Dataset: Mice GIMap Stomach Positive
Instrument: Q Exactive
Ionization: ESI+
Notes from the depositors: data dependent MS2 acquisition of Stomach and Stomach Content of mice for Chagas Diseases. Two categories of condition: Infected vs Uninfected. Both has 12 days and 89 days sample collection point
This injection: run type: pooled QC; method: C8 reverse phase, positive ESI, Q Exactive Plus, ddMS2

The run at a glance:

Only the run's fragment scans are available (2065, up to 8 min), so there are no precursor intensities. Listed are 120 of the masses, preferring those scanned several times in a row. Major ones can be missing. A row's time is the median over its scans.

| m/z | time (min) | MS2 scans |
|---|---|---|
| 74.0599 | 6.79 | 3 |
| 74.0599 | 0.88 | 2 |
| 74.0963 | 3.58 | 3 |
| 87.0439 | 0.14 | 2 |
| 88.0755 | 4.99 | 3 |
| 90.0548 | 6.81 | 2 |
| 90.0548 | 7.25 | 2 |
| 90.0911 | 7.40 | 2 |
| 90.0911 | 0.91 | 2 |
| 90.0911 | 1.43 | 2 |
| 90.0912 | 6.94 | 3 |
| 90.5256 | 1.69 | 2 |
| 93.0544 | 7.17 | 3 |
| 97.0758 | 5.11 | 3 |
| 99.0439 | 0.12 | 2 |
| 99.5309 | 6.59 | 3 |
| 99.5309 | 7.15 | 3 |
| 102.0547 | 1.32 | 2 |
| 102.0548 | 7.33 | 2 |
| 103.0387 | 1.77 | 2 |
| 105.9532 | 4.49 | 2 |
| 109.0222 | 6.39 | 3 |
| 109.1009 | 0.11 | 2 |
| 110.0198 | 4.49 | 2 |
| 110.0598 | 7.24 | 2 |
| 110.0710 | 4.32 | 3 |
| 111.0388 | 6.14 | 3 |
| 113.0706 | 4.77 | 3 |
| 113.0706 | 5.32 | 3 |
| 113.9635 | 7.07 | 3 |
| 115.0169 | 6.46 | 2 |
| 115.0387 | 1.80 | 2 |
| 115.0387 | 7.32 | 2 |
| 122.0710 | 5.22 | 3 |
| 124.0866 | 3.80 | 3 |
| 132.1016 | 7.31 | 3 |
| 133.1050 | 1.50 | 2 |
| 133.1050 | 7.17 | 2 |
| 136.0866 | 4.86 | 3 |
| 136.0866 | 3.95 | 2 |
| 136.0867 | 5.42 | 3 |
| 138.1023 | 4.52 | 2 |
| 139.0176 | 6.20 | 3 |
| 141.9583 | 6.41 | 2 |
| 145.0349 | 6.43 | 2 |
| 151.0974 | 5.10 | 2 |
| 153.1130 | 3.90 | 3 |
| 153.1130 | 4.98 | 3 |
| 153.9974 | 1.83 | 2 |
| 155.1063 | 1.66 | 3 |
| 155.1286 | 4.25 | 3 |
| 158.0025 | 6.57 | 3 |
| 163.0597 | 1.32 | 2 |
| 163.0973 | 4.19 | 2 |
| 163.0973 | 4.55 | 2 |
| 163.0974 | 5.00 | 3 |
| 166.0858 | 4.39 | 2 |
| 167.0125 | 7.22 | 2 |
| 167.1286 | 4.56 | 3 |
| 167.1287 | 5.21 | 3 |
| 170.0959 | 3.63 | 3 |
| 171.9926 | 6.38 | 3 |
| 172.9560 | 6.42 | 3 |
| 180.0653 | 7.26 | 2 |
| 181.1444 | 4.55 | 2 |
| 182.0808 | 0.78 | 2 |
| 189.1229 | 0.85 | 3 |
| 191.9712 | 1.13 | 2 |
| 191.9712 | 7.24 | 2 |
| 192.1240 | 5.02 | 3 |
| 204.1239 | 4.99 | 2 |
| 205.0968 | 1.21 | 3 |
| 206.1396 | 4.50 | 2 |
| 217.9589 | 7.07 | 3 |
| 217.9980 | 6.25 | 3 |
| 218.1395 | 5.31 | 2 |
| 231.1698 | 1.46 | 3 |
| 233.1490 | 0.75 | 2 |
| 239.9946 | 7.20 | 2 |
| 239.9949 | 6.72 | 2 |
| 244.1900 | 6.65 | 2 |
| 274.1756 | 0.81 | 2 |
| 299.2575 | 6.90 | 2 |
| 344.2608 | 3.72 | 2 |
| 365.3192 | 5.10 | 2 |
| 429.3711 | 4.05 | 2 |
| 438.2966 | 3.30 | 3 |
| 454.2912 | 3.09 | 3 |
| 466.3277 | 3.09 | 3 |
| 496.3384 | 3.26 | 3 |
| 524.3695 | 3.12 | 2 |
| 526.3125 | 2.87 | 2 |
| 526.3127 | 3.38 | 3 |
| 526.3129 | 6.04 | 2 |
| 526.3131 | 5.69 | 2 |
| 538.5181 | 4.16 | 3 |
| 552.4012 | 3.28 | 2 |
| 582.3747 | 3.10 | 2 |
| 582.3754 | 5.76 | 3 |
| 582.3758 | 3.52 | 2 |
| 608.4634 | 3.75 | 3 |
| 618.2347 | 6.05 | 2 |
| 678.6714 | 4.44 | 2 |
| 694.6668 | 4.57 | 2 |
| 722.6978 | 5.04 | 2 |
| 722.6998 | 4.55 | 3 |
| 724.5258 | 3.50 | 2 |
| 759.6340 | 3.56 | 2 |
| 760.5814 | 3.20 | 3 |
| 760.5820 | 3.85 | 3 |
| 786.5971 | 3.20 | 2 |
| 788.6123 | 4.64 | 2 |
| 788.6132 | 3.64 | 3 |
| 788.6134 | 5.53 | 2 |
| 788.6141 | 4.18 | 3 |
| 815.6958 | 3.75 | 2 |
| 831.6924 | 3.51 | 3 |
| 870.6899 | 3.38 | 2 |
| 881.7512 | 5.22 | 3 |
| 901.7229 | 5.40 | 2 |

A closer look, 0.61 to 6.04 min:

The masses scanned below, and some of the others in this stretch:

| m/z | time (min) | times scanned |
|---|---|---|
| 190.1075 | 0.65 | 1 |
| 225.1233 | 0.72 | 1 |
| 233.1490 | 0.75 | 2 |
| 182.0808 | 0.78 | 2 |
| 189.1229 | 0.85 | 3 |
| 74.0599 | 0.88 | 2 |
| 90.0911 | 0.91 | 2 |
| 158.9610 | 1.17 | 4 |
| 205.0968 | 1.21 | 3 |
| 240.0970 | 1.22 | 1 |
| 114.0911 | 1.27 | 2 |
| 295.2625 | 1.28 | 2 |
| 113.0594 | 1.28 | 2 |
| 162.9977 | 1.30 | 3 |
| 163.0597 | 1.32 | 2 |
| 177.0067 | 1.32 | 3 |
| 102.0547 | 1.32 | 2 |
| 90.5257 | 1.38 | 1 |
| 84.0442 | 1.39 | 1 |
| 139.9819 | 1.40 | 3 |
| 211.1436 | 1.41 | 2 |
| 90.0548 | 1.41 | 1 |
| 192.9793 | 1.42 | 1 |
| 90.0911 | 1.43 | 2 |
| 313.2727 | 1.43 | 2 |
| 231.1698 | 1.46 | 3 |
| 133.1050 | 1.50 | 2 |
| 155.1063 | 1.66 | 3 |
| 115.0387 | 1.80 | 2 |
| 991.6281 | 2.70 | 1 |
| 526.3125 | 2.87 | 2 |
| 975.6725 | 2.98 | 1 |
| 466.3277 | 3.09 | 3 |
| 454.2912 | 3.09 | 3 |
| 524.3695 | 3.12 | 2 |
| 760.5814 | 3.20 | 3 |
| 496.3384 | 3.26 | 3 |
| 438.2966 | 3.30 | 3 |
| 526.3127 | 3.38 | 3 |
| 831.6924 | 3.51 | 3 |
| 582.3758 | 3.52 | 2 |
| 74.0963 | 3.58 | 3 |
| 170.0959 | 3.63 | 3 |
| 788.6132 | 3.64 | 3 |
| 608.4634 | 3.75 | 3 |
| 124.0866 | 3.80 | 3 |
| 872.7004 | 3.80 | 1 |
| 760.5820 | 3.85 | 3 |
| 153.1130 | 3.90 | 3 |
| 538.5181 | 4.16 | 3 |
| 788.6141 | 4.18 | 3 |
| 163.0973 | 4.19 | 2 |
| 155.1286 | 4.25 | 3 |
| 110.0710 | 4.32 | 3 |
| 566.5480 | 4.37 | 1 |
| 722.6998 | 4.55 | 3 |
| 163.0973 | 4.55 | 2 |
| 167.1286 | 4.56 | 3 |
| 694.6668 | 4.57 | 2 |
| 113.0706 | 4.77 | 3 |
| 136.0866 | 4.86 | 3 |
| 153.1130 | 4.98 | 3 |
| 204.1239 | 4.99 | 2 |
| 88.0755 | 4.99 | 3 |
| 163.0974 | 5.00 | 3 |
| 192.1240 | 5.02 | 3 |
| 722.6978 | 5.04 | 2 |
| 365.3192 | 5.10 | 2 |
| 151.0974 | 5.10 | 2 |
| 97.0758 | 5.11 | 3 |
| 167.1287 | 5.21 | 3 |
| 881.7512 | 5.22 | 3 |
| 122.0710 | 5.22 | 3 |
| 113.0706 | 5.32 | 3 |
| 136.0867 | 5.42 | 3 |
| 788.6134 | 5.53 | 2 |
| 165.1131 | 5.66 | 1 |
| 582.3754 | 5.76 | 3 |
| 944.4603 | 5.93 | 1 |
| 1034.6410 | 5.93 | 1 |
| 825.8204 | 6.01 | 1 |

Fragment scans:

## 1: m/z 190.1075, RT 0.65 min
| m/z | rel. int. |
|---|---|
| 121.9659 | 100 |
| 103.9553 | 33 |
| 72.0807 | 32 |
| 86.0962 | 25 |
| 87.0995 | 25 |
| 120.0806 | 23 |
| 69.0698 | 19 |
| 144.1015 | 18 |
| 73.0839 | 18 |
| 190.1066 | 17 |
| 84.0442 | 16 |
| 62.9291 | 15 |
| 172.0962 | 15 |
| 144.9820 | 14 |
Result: Ion formula probably C8H16NO4+. Another ion of the same compound would help confirm this.

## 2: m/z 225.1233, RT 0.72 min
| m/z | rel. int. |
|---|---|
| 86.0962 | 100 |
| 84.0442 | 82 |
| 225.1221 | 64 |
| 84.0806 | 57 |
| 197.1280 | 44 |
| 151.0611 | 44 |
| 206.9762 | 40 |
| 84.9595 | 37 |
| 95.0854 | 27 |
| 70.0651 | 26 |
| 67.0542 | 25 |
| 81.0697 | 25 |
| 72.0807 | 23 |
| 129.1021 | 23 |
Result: Ion formula probably C11H17N2O3+.
Candidates for C11H16N2O3 [M+H]+, with the chance of each:
- Vinbarbital, CCC=C(C)C1(CC)C(=O)NC(=O)NC1=O: 16%
- not listed: 84%
Assigned peaks:
- 67.0542 C5H7+ (loss of C6H10N2O3)
- 70.0651 C4H8N+ (loss of C7H9NO3)
- 72.0807 C4H10N+ (loss of C7H7NO3)
- 81.0697 C6H9+ (loss of C5H8N2O3)
- 84.0442 C4H6NO+ (loss of C7H11NO2)
- 84.0806 C5H10N+ (loss of C6H7NO3)
- 86.0962 C5H12N+ (loss of C6H5NO3)
- 95.0854 C7H11+ (loss of C4H6N2O3)
- 129.1021 C6H13N2O+ (loss of C5H4O2)
- 197.1280 C10H17N2O2+ (loss of CO)
- 225.1221 precursor

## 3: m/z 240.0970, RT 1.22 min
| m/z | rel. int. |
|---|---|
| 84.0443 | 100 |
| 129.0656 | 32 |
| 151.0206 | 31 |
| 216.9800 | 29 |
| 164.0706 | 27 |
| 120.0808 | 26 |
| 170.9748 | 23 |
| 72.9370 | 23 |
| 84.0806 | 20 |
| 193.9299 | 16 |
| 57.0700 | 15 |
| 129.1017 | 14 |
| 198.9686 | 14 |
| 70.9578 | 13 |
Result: Ion formula probably C10H14N3O4+. Possibly formed in the source.
Assigned peaks:
- 57.0700 C4H9+ (loss of C6H5N3O4)
- 84.0443 C4H6NO+ (loss of C6H8N2O3)
- 84.0806 C5H10N+ (loss of C5H4N2O4)
- 120.0808 C8H10N+ (loss of C2H4N2O4)
- 129.0656 C5H9N2O2+ (loss of C5H5NO2)
- 164.0706 C9H10NO2+ (loss of CH4N2O2)

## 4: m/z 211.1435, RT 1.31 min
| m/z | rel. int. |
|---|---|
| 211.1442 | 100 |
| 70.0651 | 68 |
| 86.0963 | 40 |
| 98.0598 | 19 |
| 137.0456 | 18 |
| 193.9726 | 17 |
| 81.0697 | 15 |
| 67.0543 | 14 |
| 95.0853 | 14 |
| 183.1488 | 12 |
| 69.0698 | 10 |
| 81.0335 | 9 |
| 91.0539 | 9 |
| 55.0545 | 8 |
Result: Likely Cyclo(proline-leucine), CC(C)CC1NC(=O)C2CCCN2C1=O or a close isomer (C11H18N2O2, [M+H]+). Class: Carboxylic acids and derivatives.
Candidates for C11H18N2O2 [M+H]+, with the chance of each:
- Cyclo(proline-leucine), CC(C)CC1NC(=O)C2CCCN2C1=O: 48%
- not listed: 52%
Assigned peaks:
- 55.0545 C4H7+ (loss of C7H12N2O2)
- 67.0543 C5H7+ (loss of C6H12N2O2)
- 69.0698 C5H9+ (loss of C6H10N2O2)
- 70.0651 C4H8N+ (loss of C7H11NO2)
- 81.0335 C5H5O+ (loss of C6H14N2O)
- 81.0697 C6H9+ (loss of C5H10N2O2)
- 86.0963 C5H12N+ (loss of C6H7NO2)
- 91.0539 C7H7+ (loss of C4H12N2O2)
- 95.0853 C7H11+ (loss of C4H8N2O2)
- 98.0598 C5H8NO+ (loss of C6H11NO)
- 183.1488 C10H19N2O+ (loss of CO)
- 211.1442 precursor

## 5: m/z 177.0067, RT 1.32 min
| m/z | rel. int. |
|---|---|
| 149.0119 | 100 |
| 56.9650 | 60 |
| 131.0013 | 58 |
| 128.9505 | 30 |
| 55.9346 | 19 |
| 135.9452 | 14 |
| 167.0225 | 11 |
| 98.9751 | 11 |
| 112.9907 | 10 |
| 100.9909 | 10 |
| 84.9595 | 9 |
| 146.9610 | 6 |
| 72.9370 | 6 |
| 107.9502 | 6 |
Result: Reads as inorganic or metal-containing ion.

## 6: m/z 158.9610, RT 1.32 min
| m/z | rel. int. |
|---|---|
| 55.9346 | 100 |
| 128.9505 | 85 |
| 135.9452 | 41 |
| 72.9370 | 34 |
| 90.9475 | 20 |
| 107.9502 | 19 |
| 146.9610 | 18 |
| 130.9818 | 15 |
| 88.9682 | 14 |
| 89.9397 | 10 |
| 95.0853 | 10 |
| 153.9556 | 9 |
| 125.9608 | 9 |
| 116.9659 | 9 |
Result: Reads as inorganic or metal-containing ion.

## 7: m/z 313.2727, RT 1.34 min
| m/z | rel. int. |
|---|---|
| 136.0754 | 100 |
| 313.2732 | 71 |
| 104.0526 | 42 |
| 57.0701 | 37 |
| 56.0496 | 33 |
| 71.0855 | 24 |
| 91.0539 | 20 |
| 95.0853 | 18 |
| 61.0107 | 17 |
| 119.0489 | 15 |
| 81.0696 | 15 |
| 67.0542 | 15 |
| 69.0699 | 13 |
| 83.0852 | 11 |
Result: Ion formula probably C19H37O3+.

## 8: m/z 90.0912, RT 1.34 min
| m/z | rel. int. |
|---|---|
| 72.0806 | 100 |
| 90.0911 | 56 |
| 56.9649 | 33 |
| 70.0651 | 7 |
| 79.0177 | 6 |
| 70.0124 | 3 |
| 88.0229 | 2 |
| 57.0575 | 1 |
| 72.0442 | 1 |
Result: [M+H]+ of C4H11NO; a weak lead is Dimethylethanolamine, CN(C)CCO or something close to it. Class: Organonitrogen compounds.
Candidates for C4H11NO [M+H]+, with the chance of each:
- Dimethylethanolamine, CN(C)CCO: 49%
- not listed: 51%
Assigned peaks:
- 72.0806 C4H10N+ (loss of H2O)
- 90.0911 precursor

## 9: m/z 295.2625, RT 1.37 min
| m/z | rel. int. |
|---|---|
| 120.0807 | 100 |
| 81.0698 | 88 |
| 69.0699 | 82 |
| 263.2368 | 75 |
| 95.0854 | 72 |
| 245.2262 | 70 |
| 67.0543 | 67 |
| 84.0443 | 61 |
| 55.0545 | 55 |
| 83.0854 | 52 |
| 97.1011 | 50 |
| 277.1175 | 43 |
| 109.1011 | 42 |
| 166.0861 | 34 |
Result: Precursor loses CH4O to 263.2368. Fragments with one fitting formula: 109.1011 C8H13+, 97.1011 C7H13+, 95.0854 C7H11+, 84.0443 C4H6NO+, 83.0854 C6H11+, 81.0698 C6H9+, 69.0699 C5H9+, 67.0543 C5H7+, 55.0545 C4H7+. Often a marker: 84.0443 (glutamate or glutamine fragment); isomers are possible.

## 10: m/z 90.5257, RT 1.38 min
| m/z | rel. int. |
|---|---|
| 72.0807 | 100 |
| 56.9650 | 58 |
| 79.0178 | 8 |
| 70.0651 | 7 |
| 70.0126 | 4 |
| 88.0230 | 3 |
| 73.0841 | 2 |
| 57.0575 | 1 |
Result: Unassigned.

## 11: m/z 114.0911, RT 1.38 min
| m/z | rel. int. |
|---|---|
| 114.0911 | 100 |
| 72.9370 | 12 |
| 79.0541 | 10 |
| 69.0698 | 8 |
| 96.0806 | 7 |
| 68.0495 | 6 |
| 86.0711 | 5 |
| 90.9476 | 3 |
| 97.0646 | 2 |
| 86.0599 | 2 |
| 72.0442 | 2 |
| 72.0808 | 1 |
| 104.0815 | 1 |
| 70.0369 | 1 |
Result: Tentatively Caprolactam, OC1=NCCCCC1 (C6H11NO, [M+H]+).
Candidates, with the chance of each:
- Caprolactam, OC1=NCCCCC1 as [M+H]+: 53%
- Aminocaproic acid, NCCCCCC(=O)O as [M+H-H2O]+: 4%
- not listed: 43%
Assigned peaks:
- 68.0495 C4H6N+ (loss of C2H6O)
- 69.0698 C5H9+ (loss of CH3NO)
- 72.0442 C3H6NO+ (loss of C3H6)
- 72.0808 C4H10N+ (loss of C2H2O)
- 79.0541 C6H7+ (loss of H2O + NH3)
- 86.0599 C4H8NO+ (loss of C2H4)
- 96.0806 C6H10N+ (loss of H2O)
- 97.0646 C6H9O+ (loss of NH3)
- 114.0911 precursor

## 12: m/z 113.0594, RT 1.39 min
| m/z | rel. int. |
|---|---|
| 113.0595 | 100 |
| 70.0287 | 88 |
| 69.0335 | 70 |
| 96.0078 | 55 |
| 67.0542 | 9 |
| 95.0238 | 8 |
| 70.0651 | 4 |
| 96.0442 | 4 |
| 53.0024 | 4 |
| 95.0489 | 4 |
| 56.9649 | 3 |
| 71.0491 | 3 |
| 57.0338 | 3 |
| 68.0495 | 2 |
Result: C6H9O2+; most likely C6H8O2 as [M+H]+. No structure assigned.

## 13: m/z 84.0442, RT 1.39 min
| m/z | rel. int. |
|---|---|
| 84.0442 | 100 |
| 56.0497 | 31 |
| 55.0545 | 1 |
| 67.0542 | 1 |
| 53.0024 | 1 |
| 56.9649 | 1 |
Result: C4H6NO+; most likely C4H5NO as [M+H]+. No structure assigned.
Assigned peaks:
- 56.0497 C3H6N+ (loss of CO)
- 84.0442 precursor

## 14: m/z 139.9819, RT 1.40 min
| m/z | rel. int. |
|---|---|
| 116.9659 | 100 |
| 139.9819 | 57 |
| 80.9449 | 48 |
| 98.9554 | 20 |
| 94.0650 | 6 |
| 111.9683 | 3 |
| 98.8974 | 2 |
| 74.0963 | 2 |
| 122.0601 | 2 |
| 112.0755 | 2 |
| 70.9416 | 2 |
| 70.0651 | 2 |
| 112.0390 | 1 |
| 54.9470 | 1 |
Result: Reads as inorganic or metal-containing ion.

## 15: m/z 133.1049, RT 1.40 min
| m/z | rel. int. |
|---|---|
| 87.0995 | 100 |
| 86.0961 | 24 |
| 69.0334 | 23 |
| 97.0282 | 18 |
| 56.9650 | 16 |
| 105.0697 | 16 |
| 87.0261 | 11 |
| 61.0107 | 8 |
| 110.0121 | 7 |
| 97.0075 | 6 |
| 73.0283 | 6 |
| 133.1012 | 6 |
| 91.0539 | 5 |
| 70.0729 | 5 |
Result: Ion formula C6H14NO2+; adduct and structure open. The selected precursor is its M+1 isotope peak.

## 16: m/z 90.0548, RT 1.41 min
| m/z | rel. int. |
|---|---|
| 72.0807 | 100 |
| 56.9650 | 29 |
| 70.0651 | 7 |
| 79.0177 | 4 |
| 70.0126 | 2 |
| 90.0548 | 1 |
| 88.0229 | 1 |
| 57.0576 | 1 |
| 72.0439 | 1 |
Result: Ion formula C3H8NO2+; adduct and structure open. Some main peaks are unassigned, so the spectrum may be mixed.

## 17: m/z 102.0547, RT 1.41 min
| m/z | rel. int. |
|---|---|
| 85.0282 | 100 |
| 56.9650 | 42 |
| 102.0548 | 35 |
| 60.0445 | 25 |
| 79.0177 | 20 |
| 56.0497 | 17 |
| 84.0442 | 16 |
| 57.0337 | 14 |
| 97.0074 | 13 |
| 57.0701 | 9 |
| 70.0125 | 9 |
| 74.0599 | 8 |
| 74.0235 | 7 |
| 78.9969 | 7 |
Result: C4H8NO2+; most likely C4H7NO2 as [M+H]+. No structure assigned.
Candidates for C4H7NO2 [M+H]+, with the chance of each:
- Acetoacetamide, CC(=O)CC(N)=O: 19%
- not listed: 81%
Assigned peaks:
- 56.0497 C3H6N+ (loss of CH2O2)
- 57.0337 C3H5O+ (loss of CH3NO)
- 60.0445 C2H6NO+ (loss of C2H2O)
- 74.0235 C2H4NO2+ (loss of C2H4)
- 74.0599 C3H8NO+ (loss of CO)
- 84.0442 C4H6NO+ (loss of H2O)
- 85.0282 C4H5O2+ (loss of NH3)
- 102.0548 precursor

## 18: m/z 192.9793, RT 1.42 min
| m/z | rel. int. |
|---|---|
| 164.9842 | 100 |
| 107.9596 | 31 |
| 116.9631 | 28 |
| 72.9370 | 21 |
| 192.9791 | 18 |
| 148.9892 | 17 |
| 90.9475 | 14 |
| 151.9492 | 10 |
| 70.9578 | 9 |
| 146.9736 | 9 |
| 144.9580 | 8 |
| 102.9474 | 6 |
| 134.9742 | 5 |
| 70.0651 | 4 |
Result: Reads as iron adduct ion (FeC4H9O5+).

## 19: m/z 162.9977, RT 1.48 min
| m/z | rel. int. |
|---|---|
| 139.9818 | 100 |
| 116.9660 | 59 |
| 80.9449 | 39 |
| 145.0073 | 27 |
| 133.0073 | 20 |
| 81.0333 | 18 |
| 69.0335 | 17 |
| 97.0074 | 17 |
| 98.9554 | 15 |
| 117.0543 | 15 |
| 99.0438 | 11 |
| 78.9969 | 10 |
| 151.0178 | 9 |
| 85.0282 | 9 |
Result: No confident match or formula.

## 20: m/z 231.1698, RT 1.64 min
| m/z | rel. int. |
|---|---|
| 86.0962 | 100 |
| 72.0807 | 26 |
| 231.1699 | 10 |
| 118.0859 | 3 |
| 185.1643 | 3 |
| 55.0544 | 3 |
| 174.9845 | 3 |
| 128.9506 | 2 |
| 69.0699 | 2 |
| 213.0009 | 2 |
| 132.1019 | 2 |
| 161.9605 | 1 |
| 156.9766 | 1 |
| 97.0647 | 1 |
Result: [M+H]+ of C11H22N2O3; a weak lead is H-Ile-Val-OH, CCC(C)C(N)C(=O)NC(C(=O)O)C(C)C or something close to it. Class: Carboxylic acids and derivatives.
Assigned peaks:
- 72.0807 C4H10N+ (loss of C7H13NO3)
- 86.0962 C5H12N+ (loss of C6H11NO3)
- 231.1699 precursor

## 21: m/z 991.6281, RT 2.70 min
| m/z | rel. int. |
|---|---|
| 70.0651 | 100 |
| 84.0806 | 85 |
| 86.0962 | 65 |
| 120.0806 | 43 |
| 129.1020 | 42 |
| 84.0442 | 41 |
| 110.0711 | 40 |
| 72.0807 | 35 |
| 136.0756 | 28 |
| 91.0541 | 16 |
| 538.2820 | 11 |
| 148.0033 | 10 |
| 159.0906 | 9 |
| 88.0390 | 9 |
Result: Fragments with one fitting formula: 136.0756 C8H10NO+, 129.1020 C6H13N2O+, 120.0806 C8H10N+, 110.0711 C5H8N3+, 91.0541 C7H7+, 88.0390 C3H6NO2+, 86.0962 C5H12N+, 84.0806 C5H10N+, 84.0442 C4H6NO+, 72.0807 C4H10N+, 70.0651 C4H8N+. Often a marker: 136.0756 (tyrosine immonium), 120.0806 (phenylalanine immonium), 110.0711 (histidine immonium); isomers are possible.

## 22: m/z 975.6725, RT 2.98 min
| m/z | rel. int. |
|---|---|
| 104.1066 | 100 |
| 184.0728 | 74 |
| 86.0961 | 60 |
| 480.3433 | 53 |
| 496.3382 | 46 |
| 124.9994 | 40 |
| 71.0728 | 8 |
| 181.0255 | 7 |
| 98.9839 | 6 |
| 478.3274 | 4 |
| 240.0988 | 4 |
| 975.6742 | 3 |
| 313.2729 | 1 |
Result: Fragments with one fitting formula: 104.1066 C5H14NO+, 86.0961 C5H12N+. Often a marker: 104.1066 (choline); isomers are possible.

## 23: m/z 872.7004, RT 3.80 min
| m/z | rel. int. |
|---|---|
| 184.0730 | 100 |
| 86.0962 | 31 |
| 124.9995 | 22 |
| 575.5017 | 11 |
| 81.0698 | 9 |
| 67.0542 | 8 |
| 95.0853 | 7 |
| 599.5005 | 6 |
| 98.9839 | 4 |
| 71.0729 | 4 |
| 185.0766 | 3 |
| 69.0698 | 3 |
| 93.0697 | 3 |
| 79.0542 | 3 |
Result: Ion formula probably C50H97NO8P+. The selected precursor is its M+2 isotope peak.

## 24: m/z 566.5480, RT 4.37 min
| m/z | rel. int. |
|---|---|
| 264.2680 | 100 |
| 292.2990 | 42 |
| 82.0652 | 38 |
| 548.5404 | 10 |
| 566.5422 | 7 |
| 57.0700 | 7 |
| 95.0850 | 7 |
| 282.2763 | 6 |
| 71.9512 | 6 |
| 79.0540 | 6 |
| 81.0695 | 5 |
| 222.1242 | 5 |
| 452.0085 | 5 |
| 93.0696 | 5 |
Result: Level 3: C36H71NO3 | [M+H]+ | Cer 36:1;O2 or isomer.
Assigned peaks:
- 81.0695 C6H9+
- 82.0652 C5H8N+
- 93.0696 C7H9+
- 95.0850 C7H11+
- 264.2680 C18H34N+

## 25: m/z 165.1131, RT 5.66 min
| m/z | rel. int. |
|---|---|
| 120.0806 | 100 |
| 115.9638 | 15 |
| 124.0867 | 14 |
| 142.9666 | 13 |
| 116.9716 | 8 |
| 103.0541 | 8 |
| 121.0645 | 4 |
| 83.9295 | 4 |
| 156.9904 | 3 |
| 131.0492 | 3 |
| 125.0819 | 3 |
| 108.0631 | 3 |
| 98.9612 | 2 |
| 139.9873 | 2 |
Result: Ion formula C8H13N4+; adduct and structure open. A better scan would help confirm this.

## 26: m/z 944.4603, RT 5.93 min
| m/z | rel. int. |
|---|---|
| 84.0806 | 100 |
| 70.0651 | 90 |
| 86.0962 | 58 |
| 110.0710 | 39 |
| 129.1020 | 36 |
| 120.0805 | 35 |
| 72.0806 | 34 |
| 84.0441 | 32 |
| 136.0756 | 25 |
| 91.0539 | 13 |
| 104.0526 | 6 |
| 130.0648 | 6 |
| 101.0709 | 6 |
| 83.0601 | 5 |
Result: Fragments with one fitting formula: 136.0756 C8H10NO+, 130.0648 C9H8N+, 129.1020 C6H13N2O+, 120.0805 C8H10N+, 110.0710 C5H8N3+, 101.0709 C4H9N2O+, 91.0539 C7H7+, 86.0962 C5H12N+, 84.0806 C5H10N+, 84.0441 C4H6NO+, 83.0601 C4H7N2+, 72.0806 C4H10N+, 70.0651 C4H8N+. Often a marker: 136.0756 (tyrosine immonium), 120.0805 (phenylalanine immonium), 110.0710 (histidine immonium); isomers are possible.

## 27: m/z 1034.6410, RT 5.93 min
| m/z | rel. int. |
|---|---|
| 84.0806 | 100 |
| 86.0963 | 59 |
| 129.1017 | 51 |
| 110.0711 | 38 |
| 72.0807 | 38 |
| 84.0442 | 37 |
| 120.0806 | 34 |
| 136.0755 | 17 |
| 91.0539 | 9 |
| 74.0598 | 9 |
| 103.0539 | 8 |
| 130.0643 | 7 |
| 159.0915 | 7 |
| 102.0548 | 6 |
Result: Fragments with one fitting formula: 159.0915 C10H11N2+, 136.0755 C8H10NO+, 130.0643 C9H8N+, 129.1017 C6H13N2O+, 120.0806 C8H10N+, 110.0711 C5H8N3+, 103.0539 C8H7+, 102.0548 C4H8NO2+, 91.0539 C7H7+, 86.0963 C5H12N+, 84.0806 C5H10N+, 84.0442 C4H6NO+, 74.0598 C3H8NO+, 72.0807 C4H10N+. Often a marker: 136.0755 (tyrosine immonium), 120.0806 (phenylalanine immonium), 110.0711 (histidine immonium); isomers are possible.

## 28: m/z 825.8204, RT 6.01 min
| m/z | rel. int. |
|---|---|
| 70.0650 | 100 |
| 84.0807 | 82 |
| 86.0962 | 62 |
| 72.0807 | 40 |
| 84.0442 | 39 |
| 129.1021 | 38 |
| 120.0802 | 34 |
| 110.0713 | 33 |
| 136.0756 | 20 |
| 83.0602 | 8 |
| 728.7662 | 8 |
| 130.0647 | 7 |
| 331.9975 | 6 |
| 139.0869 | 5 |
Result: Fragments with one fitting formula: 136.0756 C8H10NO+, 130.0647 C9H8N+, 129.1021 C6H13N2O+, 120.0802 C8H10N+, 110.0713 C5H8N3+, 86.0962 C5H12N+, 84.0807 C5H10N+, 84.0442 C4H6NO+, 83.0602 C4H7N2+, 72.0807 C4H10N+, 70.0650 C4H8N+. Often a marker: 136.0756 (tyrosine immonium), 120.0802 (phenylalanine immonium), 110.0713 (histidine immonium); isomers are possible.

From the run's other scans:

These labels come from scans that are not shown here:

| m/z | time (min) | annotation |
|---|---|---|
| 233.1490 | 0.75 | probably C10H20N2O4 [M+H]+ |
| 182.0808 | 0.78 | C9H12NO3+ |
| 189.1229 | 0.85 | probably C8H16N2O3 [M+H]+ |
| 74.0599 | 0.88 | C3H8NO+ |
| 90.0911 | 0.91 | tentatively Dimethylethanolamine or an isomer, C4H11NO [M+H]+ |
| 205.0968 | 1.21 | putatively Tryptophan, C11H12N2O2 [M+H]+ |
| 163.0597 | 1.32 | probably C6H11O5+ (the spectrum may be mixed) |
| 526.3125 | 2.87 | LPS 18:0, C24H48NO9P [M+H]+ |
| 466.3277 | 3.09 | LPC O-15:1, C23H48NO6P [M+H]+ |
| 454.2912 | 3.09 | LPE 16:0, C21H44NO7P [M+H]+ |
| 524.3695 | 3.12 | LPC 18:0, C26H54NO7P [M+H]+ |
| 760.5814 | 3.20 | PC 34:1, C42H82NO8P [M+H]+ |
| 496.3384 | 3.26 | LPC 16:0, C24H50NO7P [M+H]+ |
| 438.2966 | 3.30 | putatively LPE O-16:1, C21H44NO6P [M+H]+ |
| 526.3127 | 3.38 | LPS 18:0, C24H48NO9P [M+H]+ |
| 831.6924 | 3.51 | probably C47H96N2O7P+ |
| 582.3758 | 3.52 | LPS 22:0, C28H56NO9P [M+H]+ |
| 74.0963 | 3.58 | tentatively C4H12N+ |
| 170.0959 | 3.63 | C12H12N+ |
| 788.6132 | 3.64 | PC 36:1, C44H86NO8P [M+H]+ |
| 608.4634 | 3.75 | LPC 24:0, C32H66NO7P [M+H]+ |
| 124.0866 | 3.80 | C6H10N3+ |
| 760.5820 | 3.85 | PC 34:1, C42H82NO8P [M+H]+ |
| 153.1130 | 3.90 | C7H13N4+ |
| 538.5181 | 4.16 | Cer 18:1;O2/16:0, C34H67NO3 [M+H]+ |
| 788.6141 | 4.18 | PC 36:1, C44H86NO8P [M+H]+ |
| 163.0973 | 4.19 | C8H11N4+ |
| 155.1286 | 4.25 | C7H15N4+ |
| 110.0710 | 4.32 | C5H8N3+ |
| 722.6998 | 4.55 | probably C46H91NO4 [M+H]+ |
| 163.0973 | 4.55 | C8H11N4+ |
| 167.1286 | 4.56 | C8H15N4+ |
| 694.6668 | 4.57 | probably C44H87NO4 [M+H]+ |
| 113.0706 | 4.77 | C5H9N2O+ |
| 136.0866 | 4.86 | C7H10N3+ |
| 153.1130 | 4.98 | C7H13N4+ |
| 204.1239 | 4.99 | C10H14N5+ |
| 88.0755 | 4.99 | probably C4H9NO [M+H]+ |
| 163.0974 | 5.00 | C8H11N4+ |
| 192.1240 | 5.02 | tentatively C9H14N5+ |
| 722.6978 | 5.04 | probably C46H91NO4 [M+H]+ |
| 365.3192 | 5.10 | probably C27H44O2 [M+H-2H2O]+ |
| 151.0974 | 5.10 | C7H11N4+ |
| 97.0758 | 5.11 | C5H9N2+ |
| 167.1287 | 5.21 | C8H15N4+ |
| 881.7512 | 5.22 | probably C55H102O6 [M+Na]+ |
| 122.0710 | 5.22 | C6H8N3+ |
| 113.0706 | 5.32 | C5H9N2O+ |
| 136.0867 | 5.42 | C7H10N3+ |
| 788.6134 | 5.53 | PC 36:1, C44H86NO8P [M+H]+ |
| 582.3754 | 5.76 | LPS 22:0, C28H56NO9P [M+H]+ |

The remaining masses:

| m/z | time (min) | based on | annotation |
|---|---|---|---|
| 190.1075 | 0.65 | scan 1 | tentatively C8H16NO4+ |
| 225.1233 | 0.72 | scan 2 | tentatively C11H17N2O3+ |
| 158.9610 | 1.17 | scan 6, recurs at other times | probably an inorganic or metal-containing ion (perhaps background, or a peak's tail) |
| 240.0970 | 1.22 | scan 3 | tentatively C10H14N3O4+ |
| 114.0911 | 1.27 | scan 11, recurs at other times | tentatively Caprolactam, C6H11NO [M+H]+, usually a lab contaminant (perhaps background, or a peak's tail) |
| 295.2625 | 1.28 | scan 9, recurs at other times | unassigned (perhaps background, or a peak's tail) |
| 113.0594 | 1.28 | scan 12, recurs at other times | probably C6H8O2 [M+H]+ (perhaps background, or a peak's tail) |
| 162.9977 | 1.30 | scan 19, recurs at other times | unassigned (perhaps background, or a peak's tail) |
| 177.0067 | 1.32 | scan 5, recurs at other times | probably an inorganic or metal-containing ion (perhaps background, or a peak's tail) |
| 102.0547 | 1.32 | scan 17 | probably C4H7NO2 [M+H]+ |
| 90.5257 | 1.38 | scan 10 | unassigned |
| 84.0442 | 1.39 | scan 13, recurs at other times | probably C4H5NO [M+H]+ (perhaps background, or a peak's tail) |
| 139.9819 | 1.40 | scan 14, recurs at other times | probably an inorganic or metal-containing ion (perhaps background, or a peak's tail) |
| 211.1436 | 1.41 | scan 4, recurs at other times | likely Cyclo(proline-leucine) or an isomer, C11H18N2O2 [M+H]+ (perhaps background, or a peak's tail) |
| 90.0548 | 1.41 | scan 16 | probably C3H8NO2+ (the spectrum may be mixed) |
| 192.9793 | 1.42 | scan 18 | probably an iron adduct ion |
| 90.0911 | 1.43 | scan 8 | tentatively Dimethylethanolamine or an isomer, C4H11NO [M+H]+ |
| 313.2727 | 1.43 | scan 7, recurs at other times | tentatively C19H37O3+ (perhaps background, or a peak's tail) |
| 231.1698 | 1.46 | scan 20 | tentatively H-Ile-Val-OH or an isomer, C11H22N2O3 [M+H]+ |
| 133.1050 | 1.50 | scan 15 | perhaps an isotope peak of C6H14NO2+ |
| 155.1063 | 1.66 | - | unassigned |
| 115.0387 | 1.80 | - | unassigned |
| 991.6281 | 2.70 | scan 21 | unassigned |
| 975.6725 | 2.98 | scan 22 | unassigned |
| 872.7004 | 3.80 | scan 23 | perhaps an isotope peak of C50H97NO8P+ |
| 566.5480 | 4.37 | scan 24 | tentatively Cer 36:1;O2 or an isomer, C36H71NO3 [M+H]+ |
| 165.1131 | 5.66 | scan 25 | probably C8H13N4+ |
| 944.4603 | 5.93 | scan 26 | unassigned |
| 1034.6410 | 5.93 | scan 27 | unassigned |
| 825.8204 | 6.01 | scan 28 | unassigned |